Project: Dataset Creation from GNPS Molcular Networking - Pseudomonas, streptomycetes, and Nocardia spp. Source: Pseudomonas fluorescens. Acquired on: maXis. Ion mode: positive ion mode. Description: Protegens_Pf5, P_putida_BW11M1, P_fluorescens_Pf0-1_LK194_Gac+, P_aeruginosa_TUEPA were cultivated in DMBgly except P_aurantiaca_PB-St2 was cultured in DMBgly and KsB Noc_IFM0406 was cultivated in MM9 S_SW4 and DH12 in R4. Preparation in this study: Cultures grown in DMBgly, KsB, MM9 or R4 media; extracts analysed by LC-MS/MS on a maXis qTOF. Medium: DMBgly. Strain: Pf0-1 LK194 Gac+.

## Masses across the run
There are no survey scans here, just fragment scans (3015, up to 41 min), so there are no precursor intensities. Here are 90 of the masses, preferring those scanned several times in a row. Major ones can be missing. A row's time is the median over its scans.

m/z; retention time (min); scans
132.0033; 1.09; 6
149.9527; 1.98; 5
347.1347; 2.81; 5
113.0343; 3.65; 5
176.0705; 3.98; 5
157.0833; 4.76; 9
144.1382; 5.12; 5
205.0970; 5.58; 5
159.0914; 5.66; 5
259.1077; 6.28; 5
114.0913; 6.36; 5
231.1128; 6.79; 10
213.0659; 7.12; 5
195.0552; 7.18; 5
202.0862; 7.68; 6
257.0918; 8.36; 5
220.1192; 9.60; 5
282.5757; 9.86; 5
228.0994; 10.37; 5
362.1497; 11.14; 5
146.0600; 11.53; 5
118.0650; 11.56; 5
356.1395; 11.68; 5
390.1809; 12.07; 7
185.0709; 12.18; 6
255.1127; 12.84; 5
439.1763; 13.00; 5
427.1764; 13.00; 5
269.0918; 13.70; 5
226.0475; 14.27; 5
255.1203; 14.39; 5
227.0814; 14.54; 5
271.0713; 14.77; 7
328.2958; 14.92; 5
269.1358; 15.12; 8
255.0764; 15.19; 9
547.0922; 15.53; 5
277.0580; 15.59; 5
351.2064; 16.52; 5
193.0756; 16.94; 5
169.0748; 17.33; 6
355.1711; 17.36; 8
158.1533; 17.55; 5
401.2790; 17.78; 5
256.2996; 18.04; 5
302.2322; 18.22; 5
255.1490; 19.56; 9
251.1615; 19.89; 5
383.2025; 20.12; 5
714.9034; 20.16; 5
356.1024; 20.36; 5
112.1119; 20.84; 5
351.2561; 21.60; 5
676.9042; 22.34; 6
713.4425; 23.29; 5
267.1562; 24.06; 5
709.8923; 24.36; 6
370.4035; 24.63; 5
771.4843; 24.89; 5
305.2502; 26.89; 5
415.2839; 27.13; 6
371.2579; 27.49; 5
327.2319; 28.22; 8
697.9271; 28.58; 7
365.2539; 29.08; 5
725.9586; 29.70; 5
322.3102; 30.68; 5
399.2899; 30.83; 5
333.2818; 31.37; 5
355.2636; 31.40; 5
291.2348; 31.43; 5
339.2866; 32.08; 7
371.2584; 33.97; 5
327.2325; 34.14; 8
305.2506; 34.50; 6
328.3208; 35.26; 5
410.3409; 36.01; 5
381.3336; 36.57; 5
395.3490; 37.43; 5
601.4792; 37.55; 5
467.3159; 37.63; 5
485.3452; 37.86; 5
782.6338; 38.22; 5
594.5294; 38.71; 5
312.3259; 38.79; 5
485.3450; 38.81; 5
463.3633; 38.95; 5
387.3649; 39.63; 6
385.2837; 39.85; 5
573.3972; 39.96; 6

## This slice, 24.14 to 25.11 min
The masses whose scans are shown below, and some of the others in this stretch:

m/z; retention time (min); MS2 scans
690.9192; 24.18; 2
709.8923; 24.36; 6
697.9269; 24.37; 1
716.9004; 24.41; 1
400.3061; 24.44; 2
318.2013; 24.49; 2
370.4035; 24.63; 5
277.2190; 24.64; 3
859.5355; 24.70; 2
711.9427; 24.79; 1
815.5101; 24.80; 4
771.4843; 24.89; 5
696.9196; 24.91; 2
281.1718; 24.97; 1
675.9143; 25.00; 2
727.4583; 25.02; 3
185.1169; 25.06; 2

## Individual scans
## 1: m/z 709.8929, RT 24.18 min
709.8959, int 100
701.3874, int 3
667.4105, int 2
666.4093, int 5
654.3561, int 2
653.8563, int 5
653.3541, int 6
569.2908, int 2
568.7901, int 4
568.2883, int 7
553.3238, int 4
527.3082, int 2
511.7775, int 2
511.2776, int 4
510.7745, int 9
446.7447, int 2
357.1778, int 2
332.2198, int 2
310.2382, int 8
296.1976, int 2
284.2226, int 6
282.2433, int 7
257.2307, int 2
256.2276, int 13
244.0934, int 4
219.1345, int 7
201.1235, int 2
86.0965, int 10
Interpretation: Low-mass fragments fit 86.0965 C5H12N+.

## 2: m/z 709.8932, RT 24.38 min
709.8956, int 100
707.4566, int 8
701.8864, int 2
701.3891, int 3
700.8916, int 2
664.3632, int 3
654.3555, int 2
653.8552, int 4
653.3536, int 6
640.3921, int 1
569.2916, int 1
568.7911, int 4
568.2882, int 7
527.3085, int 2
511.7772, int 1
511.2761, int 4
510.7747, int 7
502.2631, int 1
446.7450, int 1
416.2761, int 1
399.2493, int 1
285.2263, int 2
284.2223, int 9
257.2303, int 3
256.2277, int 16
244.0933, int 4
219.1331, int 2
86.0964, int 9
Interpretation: Low-mass fragments fit 86.0964 C5H12N+.

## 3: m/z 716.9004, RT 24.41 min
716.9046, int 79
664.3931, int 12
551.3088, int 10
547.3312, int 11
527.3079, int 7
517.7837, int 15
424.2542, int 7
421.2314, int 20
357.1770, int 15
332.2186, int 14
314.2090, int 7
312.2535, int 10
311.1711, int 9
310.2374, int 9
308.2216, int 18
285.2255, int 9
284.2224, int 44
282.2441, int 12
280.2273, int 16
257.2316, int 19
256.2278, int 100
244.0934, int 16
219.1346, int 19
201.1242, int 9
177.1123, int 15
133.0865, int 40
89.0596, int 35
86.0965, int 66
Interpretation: Low-mass fragments fit 133.0865 C6H13O3+, 89.0596 C4H9O2+, 86.0965 C5H12N+.

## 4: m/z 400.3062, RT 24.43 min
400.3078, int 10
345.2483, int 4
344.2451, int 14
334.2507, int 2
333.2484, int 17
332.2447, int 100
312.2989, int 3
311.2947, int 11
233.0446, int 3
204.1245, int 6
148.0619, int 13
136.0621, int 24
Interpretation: Ion formula probably C23H38N5O+. Confidence 0.51.
Peak assignments:
- 136.0621 = C5H6N5+
- 148.0619 = C6H6N5+
- 204.1245 = C10H14N5+ (loss of C13H24O)
- 332.2447 = C18H30N5O+ (loss of C5H8)
- 344.2451 = C19H30N5O+ (loss of C4H8)
- 400.3078 = C23H38N5O+ (precursor)

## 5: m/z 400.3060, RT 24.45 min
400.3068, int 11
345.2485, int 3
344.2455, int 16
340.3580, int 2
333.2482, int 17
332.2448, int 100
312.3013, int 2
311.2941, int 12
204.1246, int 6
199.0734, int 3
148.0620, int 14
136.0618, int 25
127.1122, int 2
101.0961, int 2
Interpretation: Ion formula probably C23H38N5O+. Confidence 0.51.
Peak assignments:
- 136.0618 = C5H6N5+
- 148.0620 = C6H6N5+
- 204.1246 = C10H14N5+ (loss of C13H24O)
- 332.2448 = C18H30N5O+ (loss of C5H8)
- 344.2455 = C19H30N5O+ (loss of C4H8)
- 400.3068 = C23H38N5O+ (precursor)

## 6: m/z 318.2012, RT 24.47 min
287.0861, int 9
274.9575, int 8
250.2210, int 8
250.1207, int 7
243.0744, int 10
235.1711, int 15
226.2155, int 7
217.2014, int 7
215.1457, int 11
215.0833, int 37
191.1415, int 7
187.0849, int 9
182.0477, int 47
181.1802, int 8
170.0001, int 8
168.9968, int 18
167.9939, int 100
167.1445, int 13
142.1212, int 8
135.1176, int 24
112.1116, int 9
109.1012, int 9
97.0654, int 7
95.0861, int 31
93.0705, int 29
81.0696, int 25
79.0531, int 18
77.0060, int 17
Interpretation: Low-mass fragments fit 135.1176 C10H15+, 112.1116 C7H14N+, 109.1012 C8H13+, 97.0654 C6H9O+, 95.0861 C7H11+, 93.0705 C7H9+, 81.0696 C6H9+.

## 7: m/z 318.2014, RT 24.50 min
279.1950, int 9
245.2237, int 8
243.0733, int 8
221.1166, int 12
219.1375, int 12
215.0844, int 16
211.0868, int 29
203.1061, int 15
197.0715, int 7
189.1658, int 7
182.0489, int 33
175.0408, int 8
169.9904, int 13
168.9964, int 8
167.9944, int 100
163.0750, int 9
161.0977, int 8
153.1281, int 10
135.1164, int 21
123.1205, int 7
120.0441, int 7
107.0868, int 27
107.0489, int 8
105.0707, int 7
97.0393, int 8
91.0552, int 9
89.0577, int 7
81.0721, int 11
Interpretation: Low-mass fragments fit 153.1281 C10H17O+, 105.0707 C8H9+, 97.0393 C4H5N2O+.

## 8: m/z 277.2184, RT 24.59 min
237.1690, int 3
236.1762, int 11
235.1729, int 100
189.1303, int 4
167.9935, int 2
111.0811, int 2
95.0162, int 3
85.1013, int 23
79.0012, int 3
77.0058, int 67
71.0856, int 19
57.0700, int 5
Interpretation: Ion C15H33O2S+, likely [M+H]+ of C15H32O2S; structure open. Confidence 0.73.
Ranked candidates for C15H32O2S [M+H]+:
- 1-propan-2-ylsulfonyldodecane, CCCCCCCCCCCCS(=O)(=O)C(C)C (0.10)
- CCCCCCCCCCS(=O)CCOC(C)C (in silico) (0.04)
- none of these (0.86)
Peak assignments:
- 57.0700 = C4H9+
- 71.0856 = C5H11+
- 77.0058 = C2H5OS+
- 85.1013 = C6H13+ (loss of C9H20O2S)
- 235.1729 = C12H27O2S+ (loss of C3H6)

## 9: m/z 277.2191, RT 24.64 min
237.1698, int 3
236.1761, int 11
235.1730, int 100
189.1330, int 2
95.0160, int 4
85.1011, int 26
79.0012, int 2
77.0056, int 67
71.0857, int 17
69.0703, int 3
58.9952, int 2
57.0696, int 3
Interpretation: Ion C15H33O2S+, likely [M+H]+ of C15H32O2S; structure open. Confidence 0.73.
Ranked candidates for C15H32O2S [M+H]+:
- 1-propan-2-ylsulfonyldodecane, CCCCCCCCCCCCS(=O)(=O)C(C)C (0.10)
- CCCCCCCCCCS(=O)CCOC(C)C (in silico) (0.04)
- none of these (0.86)
Peak assignments:
- 71.0857 = C5H11+
- 77.0056 = C2H5OS+
- 85.1011 = C6H13+ (loss of C9H20O2S)
- 95.0160 = C2H7O2S+ (loss of C13H26)
- 235.1730 = C12H27O2S+ (loss of C3H6)

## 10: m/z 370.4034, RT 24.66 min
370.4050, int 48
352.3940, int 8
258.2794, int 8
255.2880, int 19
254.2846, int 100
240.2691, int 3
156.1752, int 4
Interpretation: Ion C24H52NO+, likely [M+H]+ of C24H51NO; structure open. Confidence 0.89.
Ranked candidates for C24H51NO [M+H]+:
- N,N-dioctyloctan-1-amine oxide, CCCCCCCC[N+]([O-])(CCCCCCCC)CCCCCCCC (in silico) (0.16)
- none of these (0.84)
Peak assignments:
- 156.1752 = C10H22N+
- 254.2846 = C17H36N+ (loss of C7H16O)
- 258.2794 = C16H36NO+ (loss of C8H16)
- 352.3940 = C24H50N+ (loss of H2O)
- 370.4050 = C24H52NO+ (precursor)

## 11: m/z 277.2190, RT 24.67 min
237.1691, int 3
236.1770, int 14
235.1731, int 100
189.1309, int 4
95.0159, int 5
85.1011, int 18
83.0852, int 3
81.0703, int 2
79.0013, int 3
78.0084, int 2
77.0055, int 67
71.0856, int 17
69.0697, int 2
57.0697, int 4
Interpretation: Ion C15H33O2S+, likely [M+H]+ of C15H32O2S; structure open. Confidence 0.73.
Ranked candidates for C15H32O2S [M+H]+:
- 1-propan-2-ylsulfonyldodecane, CCCCCCCCCCCCS(=O)(=O)C(C)C (0.10)
- CCCCCCCCCCS(=O)CCOC(C)C (in silico) (0.04)
- none of these (0.86)
Peak assignments:
- 71.0856 = C5H11+
- 77.0055 = C2H5OS+
- 85.1011 = C6H13+ (loss of C9H20O2S)
- 95.0159 = C2H7O2S+ (loss of C13H26)
- 235.1731 = C12H27O2S+ (loss of C3H6)

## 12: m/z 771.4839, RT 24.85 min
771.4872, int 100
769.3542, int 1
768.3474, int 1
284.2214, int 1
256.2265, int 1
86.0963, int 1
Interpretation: [M+H]+ of C41H66N6O6S; a weak lead is CCC(C)C(C(CC(=O)N1CCCC1C(OC)C(C)C(=O)NC(Cc1ccccc1)c1nccs1)OC)N(C)C(=O)C(NC(=O)C(NC)C(C)C)C(C)C or something close to it. Confidence 0.50.
Peak assignments:
- 86.0963 = C5H12N+
- 771.4872 = C41H67N6O6S+ (precursor)

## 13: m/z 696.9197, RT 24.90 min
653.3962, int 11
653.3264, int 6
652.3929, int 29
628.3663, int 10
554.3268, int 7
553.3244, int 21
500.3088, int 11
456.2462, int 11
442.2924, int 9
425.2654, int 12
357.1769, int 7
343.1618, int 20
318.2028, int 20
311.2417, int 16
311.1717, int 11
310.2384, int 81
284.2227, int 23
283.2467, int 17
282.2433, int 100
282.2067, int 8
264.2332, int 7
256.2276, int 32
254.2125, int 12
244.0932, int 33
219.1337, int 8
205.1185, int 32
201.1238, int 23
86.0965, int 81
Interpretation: Low-mass fragments fit 86.0965 C5H12N+.

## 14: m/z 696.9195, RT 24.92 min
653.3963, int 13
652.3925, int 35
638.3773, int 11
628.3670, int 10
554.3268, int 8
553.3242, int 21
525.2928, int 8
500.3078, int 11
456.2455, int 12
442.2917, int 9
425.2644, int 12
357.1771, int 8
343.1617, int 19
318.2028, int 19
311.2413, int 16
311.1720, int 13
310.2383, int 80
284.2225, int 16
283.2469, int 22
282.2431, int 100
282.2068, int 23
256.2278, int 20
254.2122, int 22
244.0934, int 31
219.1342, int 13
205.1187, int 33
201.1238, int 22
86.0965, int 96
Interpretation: Low-mass fragments fit 86.0965 C5H12N+.

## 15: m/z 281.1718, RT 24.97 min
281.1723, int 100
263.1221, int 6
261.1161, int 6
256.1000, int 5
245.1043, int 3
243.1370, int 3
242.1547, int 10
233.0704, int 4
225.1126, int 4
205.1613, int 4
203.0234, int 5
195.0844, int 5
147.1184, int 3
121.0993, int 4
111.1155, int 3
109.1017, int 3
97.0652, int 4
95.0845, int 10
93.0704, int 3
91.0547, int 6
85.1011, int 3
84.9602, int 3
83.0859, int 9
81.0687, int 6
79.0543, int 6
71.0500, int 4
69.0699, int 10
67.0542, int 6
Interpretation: Ion formula probably C14H26NaO4+. This spectrum alone may not be enough to confirm it.

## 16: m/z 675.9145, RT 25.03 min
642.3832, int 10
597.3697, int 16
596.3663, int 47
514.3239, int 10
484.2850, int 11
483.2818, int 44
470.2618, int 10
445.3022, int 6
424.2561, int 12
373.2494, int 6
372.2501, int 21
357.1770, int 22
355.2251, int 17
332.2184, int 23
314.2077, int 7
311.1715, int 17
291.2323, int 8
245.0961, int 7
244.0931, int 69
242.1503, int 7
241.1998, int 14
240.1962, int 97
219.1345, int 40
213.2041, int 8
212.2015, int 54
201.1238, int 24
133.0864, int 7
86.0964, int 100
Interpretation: Low-mass fragments fit 133.0864 C6H13O3+, 86.0964 C5H12N+.

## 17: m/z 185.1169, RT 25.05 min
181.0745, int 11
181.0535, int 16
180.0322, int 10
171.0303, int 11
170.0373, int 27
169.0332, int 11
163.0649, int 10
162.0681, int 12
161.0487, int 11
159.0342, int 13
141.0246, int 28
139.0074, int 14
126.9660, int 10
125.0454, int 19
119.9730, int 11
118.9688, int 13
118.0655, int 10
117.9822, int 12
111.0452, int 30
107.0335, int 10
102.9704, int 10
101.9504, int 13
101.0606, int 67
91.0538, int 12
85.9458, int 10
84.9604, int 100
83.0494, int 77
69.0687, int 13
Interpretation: The ion is C10H17O3+. Some main peaks are unassigned, so the spectrum may be mixed.

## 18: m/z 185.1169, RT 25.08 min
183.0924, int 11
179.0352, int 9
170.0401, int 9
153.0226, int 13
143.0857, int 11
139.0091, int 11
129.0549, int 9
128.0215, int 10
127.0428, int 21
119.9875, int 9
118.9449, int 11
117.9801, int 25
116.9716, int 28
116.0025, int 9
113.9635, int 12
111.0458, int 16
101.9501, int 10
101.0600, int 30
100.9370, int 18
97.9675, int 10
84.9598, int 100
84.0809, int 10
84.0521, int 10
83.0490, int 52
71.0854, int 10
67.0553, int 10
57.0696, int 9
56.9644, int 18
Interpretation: Low-mass fragments fit 129.0549 C6H9O3+, 101.0600 C5H9O2+, 71.0854 C5H11+, 57.0696 C4H9+.

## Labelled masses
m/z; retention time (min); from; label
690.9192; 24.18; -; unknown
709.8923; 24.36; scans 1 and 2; unknown
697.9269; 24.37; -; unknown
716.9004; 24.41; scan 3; unknown
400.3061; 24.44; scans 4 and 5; tentatively C23H38N5O+
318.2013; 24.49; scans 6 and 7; unknown
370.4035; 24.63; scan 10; probably C24H51NO [M+H]+
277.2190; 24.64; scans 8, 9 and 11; probably C15H32O2S [M+H]+
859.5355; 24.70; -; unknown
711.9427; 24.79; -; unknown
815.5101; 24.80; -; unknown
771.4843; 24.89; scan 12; tentatively CCC(C)C(C(CC(=O)N1CCCC1C(OC)C(C)C(=O)NC(Cc1ccccc1)c1nccs1)OC)N(C)C(=O)C(NC(=O)C(NC)C(C)C)C(C)C or an isomer, C41H66N6O6S [M+H]+
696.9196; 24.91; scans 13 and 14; unknown
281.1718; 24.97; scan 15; tentatively C14H26NaO4+
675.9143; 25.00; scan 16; unknown
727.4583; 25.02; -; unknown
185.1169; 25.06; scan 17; probably C10H17O3+ (the spectrum may be mixed)